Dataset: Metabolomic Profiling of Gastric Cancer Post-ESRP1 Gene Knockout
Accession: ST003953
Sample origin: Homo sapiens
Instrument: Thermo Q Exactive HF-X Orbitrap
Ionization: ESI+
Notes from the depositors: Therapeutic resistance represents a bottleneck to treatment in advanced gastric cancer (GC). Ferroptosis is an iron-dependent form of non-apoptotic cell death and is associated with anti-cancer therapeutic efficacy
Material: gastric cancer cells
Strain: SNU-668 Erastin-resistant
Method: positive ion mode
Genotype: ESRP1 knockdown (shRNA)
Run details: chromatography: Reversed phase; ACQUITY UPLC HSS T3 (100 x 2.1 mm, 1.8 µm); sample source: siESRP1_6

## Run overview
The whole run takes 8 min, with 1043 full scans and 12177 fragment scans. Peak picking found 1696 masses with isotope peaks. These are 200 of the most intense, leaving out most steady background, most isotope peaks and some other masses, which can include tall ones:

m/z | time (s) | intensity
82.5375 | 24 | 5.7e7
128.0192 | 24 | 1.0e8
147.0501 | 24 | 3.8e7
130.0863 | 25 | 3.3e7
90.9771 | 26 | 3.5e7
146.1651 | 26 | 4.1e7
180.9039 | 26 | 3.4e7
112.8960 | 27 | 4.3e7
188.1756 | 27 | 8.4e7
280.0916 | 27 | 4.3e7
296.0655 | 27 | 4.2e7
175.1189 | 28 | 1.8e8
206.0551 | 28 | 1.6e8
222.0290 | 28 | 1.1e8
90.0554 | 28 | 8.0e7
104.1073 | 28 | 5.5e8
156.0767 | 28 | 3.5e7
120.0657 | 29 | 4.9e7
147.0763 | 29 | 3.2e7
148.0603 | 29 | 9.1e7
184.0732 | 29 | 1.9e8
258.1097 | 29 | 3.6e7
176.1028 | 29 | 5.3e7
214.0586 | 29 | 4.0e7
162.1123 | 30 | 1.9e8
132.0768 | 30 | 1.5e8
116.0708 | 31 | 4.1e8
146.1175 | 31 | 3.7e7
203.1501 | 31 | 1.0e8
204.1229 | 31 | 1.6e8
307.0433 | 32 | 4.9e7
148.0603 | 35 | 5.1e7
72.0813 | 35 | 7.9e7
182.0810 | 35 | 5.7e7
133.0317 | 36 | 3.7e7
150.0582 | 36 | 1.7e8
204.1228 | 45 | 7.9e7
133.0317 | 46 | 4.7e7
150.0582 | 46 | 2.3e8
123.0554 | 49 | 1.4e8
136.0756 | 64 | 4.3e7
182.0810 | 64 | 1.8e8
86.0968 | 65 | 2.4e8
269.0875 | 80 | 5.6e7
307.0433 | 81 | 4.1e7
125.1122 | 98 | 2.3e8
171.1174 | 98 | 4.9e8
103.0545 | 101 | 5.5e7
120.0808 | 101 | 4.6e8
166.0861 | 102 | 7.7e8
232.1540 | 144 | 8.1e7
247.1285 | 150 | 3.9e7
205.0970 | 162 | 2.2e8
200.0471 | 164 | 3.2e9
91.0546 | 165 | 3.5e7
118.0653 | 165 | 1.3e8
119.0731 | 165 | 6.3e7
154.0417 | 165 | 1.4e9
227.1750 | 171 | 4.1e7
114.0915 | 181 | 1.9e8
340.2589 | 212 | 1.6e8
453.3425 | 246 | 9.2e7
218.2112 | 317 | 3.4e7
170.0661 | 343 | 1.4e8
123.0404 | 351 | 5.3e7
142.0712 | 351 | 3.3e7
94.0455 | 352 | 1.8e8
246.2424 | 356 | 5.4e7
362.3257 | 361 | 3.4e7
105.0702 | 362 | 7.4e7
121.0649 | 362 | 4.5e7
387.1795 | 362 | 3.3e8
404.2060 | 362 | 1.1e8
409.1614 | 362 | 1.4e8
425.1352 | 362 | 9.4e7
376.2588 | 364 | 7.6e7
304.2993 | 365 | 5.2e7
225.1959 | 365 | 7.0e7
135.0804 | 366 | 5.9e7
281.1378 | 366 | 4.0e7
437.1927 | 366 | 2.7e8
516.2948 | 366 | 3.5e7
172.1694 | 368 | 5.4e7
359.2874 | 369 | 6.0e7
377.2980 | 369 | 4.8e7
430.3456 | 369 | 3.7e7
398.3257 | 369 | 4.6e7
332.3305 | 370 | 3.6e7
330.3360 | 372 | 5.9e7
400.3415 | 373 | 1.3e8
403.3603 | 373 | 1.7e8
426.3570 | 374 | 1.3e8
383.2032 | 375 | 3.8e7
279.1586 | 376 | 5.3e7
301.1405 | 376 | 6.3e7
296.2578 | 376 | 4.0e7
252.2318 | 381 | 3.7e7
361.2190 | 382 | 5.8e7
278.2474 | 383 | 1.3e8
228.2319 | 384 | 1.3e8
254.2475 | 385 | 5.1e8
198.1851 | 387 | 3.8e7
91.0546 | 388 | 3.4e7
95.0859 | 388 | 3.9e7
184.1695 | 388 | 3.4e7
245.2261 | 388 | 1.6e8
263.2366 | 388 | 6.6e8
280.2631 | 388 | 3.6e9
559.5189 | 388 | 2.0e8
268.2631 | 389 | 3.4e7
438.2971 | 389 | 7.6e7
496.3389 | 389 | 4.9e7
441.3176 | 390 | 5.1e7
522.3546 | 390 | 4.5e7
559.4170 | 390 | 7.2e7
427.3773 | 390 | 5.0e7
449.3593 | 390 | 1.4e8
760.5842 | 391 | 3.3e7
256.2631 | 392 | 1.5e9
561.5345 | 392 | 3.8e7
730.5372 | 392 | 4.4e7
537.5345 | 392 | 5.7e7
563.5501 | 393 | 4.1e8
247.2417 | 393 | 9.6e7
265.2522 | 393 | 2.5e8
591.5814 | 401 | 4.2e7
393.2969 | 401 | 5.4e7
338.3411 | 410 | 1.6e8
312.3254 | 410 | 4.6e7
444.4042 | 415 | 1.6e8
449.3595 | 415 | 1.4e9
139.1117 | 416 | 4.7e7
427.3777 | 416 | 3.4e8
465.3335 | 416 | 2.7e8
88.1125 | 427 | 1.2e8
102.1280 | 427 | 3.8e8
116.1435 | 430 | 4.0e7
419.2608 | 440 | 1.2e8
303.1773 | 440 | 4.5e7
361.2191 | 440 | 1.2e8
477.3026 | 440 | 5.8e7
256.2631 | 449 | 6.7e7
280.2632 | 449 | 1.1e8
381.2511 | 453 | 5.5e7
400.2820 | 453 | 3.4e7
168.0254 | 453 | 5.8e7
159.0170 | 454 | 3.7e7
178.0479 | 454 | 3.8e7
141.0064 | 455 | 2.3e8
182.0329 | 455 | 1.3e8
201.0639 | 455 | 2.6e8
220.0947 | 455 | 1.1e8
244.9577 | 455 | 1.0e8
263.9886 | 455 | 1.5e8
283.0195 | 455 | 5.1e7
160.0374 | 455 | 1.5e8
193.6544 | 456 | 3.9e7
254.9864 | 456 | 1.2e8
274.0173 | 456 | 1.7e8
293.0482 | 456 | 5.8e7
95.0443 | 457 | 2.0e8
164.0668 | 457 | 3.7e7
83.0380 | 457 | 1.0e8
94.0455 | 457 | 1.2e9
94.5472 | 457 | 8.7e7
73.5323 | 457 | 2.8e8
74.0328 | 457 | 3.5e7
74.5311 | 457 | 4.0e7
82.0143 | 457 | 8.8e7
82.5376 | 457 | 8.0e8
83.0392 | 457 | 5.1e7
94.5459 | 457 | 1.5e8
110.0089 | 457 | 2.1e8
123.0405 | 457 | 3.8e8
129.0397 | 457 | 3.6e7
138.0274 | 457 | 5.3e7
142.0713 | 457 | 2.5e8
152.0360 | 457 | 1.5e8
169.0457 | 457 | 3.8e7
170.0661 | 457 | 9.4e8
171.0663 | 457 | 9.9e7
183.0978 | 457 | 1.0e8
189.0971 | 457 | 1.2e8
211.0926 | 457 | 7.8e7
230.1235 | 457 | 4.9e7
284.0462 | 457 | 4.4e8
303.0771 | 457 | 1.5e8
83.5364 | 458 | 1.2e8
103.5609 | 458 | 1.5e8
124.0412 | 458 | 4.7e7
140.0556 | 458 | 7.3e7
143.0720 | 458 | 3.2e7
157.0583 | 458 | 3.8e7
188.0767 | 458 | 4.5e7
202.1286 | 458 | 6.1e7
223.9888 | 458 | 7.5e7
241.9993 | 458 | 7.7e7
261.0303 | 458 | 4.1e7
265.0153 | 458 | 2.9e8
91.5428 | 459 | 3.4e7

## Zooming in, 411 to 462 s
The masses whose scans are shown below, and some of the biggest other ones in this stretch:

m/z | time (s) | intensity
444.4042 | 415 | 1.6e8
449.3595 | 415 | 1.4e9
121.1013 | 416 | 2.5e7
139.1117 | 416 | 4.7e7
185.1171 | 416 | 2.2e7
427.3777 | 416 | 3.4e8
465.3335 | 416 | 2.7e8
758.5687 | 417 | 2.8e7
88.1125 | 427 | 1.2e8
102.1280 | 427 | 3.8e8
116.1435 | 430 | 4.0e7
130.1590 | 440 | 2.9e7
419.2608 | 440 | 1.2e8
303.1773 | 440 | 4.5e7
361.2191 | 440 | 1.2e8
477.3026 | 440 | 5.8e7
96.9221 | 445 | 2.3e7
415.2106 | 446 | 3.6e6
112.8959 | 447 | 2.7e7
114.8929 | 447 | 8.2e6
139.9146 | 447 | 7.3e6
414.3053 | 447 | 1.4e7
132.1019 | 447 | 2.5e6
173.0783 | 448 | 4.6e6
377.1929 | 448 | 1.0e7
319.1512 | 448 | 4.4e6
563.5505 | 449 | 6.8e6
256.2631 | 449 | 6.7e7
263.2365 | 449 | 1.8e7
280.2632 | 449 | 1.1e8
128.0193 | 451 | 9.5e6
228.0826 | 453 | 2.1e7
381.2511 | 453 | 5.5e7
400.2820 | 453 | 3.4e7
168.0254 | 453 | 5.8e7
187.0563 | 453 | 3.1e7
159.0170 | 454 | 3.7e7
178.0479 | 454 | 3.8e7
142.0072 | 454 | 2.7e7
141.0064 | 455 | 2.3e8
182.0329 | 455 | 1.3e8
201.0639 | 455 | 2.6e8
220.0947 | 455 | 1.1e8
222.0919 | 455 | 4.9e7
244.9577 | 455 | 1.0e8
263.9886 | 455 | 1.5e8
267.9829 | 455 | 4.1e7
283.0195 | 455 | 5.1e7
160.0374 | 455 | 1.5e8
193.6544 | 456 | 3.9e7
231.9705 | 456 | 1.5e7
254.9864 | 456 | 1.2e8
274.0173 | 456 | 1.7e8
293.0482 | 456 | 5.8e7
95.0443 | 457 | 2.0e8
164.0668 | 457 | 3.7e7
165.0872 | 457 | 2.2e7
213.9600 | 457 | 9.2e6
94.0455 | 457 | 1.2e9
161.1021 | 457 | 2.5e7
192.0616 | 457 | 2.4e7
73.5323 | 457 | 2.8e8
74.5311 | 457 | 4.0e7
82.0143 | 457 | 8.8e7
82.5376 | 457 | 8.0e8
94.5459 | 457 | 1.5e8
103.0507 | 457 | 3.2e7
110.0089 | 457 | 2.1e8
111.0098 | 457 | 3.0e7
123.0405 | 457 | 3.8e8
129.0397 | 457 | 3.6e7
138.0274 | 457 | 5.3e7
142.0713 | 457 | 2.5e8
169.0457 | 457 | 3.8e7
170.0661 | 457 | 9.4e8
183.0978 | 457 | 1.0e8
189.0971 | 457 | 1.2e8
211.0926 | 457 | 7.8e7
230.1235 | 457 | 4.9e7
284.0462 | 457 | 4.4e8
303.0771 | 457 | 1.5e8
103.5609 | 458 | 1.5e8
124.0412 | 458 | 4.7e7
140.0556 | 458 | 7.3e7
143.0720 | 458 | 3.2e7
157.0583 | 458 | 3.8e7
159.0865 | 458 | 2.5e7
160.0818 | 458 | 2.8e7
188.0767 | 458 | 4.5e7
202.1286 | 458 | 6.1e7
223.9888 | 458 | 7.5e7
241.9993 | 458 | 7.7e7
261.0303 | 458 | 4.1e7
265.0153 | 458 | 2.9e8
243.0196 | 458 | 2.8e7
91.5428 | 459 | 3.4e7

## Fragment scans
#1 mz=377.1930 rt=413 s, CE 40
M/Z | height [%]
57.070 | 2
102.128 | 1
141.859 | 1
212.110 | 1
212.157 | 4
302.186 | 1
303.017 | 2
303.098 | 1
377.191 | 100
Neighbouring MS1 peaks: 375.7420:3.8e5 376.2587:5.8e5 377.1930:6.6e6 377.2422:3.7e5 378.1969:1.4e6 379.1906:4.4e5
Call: Fragments with one fitting formula: 102.128 C6H16N+, 57.070 C4H9+.

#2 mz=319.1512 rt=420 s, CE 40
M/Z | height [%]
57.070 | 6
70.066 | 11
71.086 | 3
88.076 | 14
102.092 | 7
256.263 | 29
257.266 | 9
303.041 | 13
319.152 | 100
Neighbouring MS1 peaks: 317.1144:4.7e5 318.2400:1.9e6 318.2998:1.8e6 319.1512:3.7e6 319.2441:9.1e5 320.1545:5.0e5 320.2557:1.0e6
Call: Fragments with one fitting formula: 102.092 C5H12NO+, 88.076 C4H10NO+, 71.086 C5H11+, 70.066 C4H8N+, 57.070 C4H9+.

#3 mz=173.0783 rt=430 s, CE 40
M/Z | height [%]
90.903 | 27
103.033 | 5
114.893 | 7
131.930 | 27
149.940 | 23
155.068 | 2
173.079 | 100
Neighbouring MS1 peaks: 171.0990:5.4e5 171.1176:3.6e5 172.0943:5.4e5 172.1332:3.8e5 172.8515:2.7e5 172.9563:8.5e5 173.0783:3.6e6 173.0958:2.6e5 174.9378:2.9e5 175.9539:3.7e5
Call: Likely inorganic or metal-containing ion.

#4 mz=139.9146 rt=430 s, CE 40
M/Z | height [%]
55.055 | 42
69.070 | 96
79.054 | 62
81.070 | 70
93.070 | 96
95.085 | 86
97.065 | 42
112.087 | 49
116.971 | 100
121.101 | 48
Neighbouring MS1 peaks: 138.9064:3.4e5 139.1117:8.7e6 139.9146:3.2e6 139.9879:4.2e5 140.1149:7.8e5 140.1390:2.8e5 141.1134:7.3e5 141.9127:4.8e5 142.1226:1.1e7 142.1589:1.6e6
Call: Unassigned.

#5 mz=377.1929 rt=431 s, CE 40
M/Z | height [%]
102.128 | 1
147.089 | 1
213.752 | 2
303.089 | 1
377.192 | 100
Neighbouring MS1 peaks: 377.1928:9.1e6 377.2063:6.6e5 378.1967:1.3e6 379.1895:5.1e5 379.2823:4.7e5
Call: Ion formula C16H34KO7+; adduct and structure open. This ion alone may not settle the call.

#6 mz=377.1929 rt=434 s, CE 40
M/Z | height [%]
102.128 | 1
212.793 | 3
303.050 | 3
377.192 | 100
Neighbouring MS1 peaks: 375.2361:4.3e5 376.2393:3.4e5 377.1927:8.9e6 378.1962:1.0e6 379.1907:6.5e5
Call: Ion formula C16H34KO7+; adduct and structure open. This ion alone may not settle the call.

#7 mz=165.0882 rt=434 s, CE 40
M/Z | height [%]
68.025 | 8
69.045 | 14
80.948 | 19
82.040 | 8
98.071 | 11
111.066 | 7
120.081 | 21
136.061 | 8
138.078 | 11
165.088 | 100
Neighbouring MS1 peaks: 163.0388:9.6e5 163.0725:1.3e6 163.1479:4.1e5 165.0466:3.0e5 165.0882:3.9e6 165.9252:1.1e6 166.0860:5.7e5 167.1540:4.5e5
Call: Mass differences fit HCN to 138.078. Ion formula probably C6H9N6+. The call may need more than this one scan.

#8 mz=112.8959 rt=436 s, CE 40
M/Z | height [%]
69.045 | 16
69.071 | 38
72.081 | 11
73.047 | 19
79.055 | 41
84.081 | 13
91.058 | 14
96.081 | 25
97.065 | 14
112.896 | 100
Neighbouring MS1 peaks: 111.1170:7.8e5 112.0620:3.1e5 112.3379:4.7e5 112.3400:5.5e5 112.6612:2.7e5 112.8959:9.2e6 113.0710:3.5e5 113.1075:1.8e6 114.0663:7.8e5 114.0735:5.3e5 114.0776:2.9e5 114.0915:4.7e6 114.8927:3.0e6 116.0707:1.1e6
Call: No annotation.

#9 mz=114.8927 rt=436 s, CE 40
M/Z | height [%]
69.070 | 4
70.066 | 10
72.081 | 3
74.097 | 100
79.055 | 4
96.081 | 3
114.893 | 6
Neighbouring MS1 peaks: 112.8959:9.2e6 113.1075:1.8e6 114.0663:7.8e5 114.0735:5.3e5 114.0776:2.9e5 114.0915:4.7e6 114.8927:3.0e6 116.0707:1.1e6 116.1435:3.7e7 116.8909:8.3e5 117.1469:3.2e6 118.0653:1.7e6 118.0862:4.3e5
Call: Unassigned.

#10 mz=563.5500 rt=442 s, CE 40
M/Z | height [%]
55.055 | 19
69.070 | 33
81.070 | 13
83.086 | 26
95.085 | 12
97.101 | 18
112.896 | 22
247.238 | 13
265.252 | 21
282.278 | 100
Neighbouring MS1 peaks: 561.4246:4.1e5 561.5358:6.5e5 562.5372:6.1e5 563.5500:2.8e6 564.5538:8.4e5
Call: Fragment formulas: 83.086 C6H11+, 69.070 C5H9+. Ion formula C36H71N2O2+; adduct and structure open. Class: Fatty Acyls.

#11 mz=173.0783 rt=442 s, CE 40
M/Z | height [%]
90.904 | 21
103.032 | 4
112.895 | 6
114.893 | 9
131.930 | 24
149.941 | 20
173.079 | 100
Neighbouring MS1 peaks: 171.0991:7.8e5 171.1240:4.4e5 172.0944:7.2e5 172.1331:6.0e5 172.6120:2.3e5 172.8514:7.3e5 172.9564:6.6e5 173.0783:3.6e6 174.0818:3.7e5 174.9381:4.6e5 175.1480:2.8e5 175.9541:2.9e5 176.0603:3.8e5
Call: Likely inorganic or metal-containing ion.

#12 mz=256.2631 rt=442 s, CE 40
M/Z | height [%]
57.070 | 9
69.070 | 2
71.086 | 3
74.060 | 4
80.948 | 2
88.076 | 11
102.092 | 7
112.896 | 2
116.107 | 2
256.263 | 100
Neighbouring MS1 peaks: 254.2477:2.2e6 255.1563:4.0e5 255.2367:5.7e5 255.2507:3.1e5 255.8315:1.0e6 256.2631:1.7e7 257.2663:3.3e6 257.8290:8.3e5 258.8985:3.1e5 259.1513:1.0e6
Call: Fragments: 102.092 C5H12NO+, 88.076 C4H10NO+, 57.070 C4H9+. Likely Palmitamide, CCCCCCCCCCCCCCCC(N)=O or a close isomer (C16H33NO, [M+H]+). Class: Fatty Acyls.

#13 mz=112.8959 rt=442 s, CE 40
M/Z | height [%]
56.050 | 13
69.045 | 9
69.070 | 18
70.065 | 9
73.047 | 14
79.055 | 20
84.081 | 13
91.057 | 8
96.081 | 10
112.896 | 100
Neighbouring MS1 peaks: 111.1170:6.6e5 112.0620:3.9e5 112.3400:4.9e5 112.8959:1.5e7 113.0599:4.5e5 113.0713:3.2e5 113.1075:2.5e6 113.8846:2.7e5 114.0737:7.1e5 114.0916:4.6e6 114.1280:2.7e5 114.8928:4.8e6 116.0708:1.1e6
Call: Not annotated.

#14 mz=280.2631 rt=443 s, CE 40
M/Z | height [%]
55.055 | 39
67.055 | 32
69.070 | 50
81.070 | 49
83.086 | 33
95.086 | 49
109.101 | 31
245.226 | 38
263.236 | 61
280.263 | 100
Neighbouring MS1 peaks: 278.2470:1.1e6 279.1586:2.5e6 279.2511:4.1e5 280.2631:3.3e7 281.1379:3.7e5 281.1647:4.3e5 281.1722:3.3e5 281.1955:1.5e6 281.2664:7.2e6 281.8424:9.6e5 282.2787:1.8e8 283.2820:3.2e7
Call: Mass differences fit NH3 to 263.236, H2O + NH3 to 245.226. Fragment formulas: 263.236 C18H31O+, 69.070 C5H9+. Tentatively the lipid FA 18:2 amide (C18H33NO, [M+H]+).

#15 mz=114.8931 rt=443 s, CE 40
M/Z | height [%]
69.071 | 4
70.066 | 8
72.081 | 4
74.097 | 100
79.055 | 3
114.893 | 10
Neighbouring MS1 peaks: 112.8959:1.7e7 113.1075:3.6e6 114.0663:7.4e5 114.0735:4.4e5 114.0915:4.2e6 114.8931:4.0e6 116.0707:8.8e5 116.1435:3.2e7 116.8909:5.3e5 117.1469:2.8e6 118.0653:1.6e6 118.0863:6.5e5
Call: No annotation.

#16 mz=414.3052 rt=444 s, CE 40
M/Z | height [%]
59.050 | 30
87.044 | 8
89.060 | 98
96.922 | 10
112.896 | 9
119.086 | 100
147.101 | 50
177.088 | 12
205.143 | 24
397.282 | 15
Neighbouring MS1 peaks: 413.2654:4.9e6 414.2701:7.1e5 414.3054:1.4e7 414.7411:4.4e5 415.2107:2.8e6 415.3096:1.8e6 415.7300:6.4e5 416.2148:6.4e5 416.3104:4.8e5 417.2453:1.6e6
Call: Assigned ions: 147.101 C7H15O3+, 119.086 C9H11+, 89.060 C4H9O2+. C19H44NO8+; most likely C19H40O8 as [M+NH4]+. No structure assigned.

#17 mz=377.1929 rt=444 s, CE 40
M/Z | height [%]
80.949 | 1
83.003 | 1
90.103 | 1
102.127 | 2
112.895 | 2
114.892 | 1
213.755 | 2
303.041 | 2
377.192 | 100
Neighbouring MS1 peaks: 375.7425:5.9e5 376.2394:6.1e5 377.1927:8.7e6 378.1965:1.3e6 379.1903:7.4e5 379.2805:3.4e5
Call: Ion formula C16H34KO7+; adduct and structure open. This ion alone may not settle the call.

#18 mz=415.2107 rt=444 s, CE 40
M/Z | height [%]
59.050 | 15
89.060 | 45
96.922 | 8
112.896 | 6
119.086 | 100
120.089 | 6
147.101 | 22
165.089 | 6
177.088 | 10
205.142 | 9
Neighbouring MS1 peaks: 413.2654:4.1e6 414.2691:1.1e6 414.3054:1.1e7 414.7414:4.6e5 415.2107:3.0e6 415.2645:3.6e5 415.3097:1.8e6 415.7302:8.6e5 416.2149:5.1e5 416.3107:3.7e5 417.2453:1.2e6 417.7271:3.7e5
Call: Fragment formulas: 147.101 C7H15O3+, 119.086 C9H11+. Ion formula probably C24H31O6+. The spectrum may be mixed.
Ranked candidates:
Schizandrin, COc1cc2c(c(OC)c1OC)-c1c(cc(OC)c(OC)c1OC)CC(C)(O)C(C)C2 as [M+H-H2O]+ 0.07
Dimethyldibenzylidene sorbitol, Cc1ccc(C2OC3COC(c4ccc(C)c(C)c4)OC3C(C(O)CO)O2)cc1C as [M+H]+ 0.03
none of these 0.90

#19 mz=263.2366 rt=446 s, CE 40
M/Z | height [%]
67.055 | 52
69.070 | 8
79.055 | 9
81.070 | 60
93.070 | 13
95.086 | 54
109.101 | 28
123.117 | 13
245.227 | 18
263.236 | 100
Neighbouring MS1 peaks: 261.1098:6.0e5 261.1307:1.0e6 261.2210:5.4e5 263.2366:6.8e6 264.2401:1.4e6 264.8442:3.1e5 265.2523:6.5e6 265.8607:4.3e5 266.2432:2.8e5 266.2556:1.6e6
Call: Appears at about the same time as scan 14, and together they fit one molecule, C18H33NO, as [M+H]+ there and [M+H-NH3]+ here. That would make the ion C18H31O+.

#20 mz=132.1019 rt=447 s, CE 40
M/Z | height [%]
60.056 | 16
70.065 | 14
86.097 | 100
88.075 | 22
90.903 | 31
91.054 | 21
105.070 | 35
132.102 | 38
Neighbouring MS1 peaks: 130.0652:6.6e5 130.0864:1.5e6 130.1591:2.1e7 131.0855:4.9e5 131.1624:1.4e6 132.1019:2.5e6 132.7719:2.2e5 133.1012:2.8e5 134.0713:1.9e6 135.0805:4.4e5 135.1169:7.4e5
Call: Fragments: 88.075 C4H10NO+, 86.097 C5H12N+, 70.065 C4H8N+. C6H14NO2+; most likely C6H13NO2 as [M+H]+. No structure assigned. Class: Carboxylic acids and derivatives.
Ranked candidates for C6H13NO2 [M+H]+:
Leucine, CC(C)CC(N)C(=O)O 0.15
Isoleucine, CCC(C)C(N)C(=O)O 0.04
none of these 0.81

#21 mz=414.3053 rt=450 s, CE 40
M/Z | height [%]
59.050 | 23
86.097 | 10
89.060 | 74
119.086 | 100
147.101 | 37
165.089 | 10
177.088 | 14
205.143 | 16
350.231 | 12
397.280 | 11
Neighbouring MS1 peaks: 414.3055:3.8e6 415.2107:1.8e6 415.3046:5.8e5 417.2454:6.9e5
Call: Mass differences fit NH3 to 397.280. Assigned ions: 397.280 C19H41O8+, 205.143 C10H21O4+, 147.101 C7H15O3+, 119.086 C9H11+, 89.060 C4H9O2+, 59.050 C3H7O+. C19H44NO8+; most likely C19H40O8 as [M+NH4]+. No structure assigned.

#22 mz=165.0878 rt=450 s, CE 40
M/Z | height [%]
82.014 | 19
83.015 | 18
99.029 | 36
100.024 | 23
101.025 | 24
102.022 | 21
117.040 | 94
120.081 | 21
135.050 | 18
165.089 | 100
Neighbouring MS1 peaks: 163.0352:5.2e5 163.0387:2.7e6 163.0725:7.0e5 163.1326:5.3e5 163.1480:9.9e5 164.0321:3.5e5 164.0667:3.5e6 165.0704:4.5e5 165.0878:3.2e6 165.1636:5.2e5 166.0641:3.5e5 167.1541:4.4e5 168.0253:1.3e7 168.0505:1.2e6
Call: Likely magnesium adduct ion: MgC7H13N2O+.

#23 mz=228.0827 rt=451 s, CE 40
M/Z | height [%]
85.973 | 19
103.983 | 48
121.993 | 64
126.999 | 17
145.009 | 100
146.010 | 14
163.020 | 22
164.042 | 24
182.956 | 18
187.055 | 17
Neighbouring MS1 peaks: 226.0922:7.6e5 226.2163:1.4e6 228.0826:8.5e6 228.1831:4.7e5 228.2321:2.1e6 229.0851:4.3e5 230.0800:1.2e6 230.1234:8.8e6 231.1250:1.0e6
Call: Not annotated.

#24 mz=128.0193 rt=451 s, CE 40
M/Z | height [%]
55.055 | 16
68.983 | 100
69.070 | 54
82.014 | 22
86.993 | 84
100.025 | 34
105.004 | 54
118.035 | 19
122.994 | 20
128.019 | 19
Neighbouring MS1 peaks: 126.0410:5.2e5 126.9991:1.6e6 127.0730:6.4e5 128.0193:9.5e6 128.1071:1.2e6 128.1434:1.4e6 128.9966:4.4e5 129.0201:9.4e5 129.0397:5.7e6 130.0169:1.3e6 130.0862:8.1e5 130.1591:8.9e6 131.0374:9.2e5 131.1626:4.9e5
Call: Likely magnesium adduct ion: MgC3H6NO3+.

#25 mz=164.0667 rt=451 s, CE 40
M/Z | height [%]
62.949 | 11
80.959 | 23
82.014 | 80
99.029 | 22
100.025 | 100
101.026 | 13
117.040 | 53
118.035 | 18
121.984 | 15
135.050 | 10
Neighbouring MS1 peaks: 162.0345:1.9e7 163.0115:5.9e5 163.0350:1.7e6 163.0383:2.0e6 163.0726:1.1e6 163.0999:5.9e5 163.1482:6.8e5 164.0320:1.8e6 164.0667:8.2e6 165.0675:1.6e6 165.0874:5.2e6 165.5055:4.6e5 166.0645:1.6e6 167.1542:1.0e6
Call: Likely magnesium adduct ion: MgC6H10N3O+.

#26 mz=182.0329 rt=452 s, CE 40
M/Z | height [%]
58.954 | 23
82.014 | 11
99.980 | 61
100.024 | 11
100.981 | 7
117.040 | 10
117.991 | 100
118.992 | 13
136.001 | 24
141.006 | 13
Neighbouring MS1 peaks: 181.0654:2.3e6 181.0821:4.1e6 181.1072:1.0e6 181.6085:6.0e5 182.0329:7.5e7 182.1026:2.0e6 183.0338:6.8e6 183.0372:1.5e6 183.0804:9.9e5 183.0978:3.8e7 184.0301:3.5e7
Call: Likely magnesium adduct ion: MgC6H9N3Cl+.

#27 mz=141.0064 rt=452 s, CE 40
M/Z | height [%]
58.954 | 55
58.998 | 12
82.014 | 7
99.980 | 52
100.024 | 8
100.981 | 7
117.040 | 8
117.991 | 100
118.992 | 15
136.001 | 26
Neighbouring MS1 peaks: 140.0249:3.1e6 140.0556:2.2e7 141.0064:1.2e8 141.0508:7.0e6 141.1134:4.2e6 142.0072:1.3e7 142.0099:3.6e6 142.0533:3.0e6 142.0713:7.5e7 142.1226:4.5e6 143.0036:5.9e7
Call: Likely magnesium adduct ion: MgC4H6N2Cl+.

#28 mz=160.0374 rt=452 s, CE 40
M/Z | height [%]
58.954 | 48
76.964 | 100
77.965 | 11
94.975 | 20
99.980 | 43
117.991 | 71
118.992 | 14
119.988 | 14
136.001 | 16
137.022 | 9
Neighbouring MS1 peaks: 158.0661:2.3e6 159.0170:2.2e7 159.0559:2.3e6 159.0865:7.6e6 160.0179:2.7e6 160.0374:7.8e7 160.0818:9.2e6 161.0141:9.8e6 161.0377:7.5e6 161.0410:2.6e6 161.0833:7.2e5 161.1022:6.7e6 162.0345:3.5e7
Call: Likely magnesium adduct ion: MgC5H11NOCl+.

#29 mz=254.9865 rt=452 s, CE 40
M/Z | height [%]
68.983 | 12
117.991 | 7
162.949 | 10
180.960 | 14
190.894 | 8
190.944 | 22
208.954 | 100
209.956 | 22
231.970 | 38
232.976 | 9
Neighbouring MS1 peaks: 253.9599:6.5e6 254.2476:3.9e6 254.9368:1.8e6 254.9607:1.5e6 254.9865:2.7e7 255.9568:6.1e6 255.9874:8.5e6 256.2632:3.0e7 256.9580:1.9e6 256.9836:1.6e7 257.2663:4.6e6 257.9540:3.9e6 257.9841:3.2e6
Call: Likely inorganic or metal-containing ion.

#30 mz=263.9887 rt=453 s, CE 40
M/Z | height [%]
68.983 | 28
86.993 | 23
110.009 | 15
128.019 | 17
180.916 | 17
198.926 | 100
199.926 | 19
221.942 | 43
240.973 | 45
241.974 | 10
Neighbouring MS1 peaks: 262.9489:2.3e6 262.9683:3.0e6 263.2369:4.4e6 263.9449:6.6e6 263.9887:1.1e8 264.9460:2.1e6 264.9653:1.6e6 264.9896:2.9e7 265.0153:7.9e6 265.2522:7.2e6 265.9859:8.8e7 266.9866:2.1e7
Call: Likely inorganic or metal-containing ion.

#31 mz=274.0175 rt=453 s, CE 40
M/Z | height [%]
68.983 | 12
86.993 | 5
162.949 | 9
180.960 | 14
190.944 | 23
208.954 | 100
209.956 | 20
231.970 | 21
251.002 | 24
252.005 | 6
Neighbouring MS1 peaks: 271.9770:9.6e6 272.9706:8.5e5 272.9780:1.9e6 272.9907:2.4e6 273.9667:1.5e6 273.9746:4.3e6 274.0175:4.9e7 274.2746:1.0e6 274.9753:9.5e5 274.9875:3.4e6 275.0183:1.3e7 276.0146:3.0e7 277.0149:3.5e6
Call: Likely inorganic or metal-containing ion.

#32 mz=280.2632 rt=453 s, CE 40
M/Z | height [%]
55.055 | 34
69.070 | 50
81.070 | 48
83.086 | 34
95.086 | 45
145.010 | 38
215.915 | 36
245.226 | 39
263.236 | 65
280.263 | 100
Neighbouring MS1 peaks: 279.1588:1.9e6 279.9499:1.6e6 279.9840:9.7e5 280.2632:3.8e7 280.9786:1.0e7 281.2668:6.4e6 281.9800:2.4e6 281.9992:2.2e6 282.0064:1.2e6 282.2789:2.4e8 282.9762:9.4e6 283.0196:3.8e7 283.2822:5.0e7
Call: Mass differences fit NH3 to 263.236, H2O + NH3 to 245.226. Assigned product ions: 263.236 C18H31O+, 245.226 C18H29+, 95.086 C7H11+, 83.086 C6H11+, 81.070 C6H9+, 69.070 C5H9+. Tentatively the lipid FA 18:2 amide (C18H33NO, [M+H]+).

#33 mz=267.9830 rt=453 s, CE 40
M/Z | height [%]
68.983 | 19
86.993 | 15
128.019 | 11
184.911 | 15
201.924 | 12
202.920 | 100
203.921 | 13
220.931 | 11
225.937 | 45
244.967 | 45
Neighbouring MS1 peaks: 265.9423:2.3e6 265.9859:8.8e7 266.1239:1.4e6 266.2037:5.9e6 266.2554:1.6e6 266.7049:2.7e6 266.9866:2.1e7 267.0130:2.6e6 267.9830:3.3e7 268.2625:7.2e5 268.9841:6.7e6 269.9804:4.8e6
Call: Likely inorganic or metal-containing ion.

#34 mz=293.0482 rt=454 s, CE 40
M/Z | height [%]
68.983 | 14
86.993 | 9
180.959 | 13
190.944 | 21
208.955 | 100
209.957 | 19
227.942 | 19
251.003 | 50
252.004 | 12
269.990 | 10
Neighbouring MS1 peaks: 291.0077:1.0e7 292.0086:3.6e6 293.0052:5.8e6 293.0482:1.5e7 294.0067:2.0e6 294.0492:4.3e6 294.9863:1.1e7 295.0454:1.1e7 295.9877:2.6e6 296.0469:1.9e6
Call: Likely inorganic or metal-containing ion.

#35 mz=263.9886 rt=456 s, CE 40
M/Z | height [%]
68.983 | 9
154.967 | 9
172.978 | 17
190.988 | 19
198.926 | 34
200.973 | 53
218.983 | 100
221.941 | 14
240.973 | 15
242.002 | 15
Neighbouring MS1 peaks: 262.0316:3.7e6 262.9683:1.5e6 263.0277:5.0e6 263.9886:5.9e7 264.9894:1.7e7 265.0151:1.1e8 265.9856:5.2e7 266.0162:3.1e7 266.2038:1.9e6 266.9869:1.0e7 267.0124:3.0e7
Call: Likely inorganic or metal-containing ion.

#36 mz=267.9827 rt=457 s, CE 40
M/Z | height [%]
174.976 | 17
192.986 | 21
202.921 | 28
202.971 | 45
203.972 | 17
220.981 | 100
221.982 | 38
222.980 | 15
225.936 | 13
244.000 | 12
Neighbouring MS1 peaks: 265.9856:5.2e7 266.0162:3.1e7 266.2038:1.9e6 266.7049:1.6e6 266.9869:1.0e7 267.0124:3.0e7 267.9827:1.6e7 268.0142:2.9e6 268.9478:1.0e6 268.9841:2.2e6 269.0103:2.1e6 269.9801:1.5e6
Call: Likely inorganic or metal-containing ion.

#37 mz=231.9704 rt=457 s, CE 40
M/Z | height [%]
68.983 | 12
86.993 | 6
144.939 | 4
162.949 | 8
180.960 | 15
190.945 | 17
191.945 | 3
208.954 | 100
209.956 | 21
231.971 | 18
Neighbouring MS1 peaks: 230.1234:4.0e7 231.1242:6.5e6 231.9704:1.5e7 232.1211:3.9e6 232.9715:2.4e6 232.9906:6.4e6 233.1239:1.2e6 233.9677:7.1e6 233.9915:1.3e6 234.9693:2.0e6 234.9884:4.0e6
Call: Likely inorganic or metal-containing ion.

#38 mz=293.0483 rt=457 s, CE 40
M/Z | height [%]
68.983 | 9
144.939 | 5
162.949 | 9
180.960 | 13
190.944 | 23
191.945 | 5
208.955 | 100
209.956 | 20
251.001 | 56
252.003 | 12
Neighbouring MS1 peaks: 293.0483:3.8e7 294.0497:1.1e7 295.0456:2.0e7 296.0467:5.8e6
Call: Likely inorganic or metal-containing ion.

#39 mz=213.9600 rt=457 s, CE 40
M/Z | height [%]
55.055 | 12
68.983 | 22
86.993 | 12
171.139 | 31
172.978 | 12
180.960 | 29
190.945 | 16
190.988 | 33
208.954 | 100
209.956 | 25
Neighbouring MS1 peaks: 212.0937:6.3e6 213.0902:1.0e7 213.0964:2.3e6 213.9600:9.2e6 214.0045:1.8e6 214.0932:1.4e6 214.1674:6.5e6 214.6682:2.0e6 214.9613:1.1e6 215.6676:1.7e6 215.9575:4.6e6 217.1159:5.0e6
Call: Unknown. The spectrum may be mixed.

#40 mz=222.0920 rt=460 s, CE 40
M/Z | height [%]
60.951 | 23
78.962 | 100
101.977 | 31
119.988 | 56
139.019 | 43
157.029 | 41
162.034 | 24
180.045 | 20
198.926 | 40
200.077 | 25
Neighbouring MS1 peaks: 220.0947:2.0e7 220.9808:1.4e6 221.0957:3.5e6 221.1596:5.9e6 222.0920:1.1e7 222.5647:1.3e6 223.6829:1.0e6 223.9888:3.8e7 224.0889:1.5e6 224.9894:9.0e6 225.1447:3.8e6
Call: Mass differences fit C3H6 to 180.045.

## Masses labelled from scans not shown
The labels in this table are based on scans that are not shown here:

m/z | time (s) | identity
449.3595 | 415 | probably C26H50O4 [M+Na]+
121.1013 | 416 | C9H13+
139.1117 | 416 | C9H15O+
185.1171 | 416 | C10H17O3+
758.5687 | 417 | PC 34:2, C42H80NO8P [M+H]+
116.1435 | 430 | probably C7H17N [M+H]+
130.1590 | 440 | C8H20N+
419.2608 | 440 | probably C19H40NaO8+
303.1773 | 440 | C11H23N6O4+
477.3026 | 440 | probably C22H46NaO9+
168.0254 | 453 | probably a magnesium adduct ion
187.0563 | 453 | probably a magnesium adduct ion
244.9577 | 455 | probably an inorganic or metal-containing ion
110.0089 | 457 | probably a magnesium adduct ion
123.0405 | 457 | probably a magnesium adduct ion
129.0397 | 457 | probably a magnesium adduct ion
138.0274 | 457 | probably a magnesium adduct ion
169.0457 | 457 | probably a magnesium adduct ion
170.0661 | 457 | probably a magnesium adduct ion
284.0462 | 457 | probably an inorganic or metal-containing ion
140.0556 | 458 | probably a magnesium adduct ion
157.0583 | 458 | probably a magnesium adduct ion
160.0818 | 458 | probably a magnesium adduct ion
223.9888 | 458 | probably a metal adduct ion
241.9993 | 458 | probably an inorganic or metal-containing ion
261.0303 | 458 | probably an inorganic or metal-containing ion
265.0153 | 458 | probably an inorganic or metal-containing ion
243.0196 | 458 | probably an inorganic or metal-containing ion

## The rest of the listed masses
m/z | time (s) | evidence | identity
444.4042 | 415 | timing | probably [M+NH4]+ of the molecule that gives 449.3595 (C26H50O4)
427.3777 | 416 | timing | probably [M+H]+ of the molecule that gives 449.3595 (C26H50O4)
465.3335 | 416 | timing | probably [M+K]+ of the molecule that gives 449.3595 (C26H50O4)
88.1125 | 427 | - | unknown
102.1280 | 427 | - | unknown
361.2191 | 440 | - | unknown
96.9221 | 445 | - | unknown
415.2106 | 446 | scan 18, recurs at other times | tentatively C24H31O6+ (the spectrum may be mixed) (perhaps background, or a peak's tail)
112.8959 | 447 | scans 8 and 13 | unknown
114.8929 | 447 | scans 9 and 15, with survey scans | probably an isotope peak of 112.8959
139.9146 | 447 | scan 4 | unknown
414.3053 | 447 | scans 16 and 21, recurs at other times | probably C19H40O8 [M+NH4]+ (perhaps background, or a peak's tail)
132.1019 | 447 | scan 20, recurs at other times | probably C6H13NO2 [M+H]+ (perhaps background, or a peak's tail)
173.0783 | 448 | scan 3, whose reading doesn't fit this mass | unknown
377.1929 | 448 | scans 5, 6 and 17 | probably C16H34KO7+
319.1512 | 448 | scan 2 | unknown
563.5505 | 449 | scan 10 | C36H71N2O2+
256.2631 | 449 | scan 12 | likely Palmitamide or an isomer, C16H33NO [M+H]+, usually a lab contaminant
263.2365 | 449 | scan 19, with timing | probably [M+H-NH3]+ of the molecule that gives 280.2632 (tentatively FA 18:2 amide)
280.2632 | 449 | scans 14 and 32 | tentatively FA 18:2 amide, C18H33NO [M+H]+
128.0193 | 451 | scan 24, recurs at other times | probably a magnesium adduct ion (perhaps background, or a peak's tail)
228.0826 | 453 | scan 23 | unknown
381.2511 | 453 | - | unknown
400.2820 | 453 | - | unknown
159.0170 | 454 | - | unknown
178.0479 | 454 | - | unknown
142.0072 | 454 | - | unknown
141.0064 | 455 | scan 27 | probably a magnesium adduct ion
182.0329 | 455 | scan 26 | probably a magnesium adduct ion
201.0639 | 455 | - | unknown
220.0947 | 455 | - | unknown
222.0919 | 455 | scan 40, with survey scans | probably an isotope peak of 220.0947
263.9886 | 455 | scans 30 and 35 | probably an inorganic or metal-containing ion
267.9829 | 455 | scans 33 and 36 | probably an inorganic or metal-containing ion
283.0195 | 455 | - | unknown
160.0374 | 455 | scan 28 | probably a magnesium adduct ion
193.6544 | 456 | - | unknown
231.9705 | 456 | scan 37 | probably an inorganic or metal-containing ion
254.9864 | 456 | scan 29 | probably an inorganic or metal-containing ion
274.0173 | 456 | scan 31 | probably an inorganic or metal-containing ion
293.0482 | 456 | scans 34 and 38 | probably an inorganic or metal-containing ion
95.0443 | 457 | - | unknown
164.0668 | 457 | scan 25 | probably a magnesium adduct ion
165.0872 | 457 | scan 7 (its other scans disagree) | tentatively C6H9N6+
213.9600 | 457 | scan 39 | unknown
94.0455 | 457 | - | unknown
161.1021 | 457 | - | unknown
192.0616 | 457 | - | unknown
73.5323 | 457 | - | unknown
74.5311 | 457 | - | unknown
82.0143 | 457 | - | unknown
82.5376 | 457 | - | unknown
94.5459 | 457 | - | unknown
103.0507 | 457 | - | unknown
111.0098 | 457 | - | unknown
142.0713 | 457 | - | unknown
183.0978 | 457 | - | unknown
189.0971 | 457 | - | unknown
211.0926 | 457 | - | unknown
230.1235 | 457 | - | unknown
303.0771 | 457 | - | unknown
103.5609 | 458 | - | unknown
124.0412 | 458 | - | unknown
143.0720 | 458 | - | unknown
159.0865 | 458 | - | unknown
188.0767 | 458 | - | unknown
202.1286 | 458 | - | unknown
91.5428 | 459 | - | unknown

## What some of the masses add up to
- At 415 s, 4 masses probably come from one molecule, C26H50O4: 449.3595 [M+Na]+, 427.3777 [M+H]+, 444.4042 [M+NH4]+ and 465.3335 [M+K]+.
- At 449 s, 2 masses probably come from one molecule, tentatively FA 18:2 amide (C18H33NO): 280.2632 [M+H]+ and 263.2365 [M+H-NH3]+.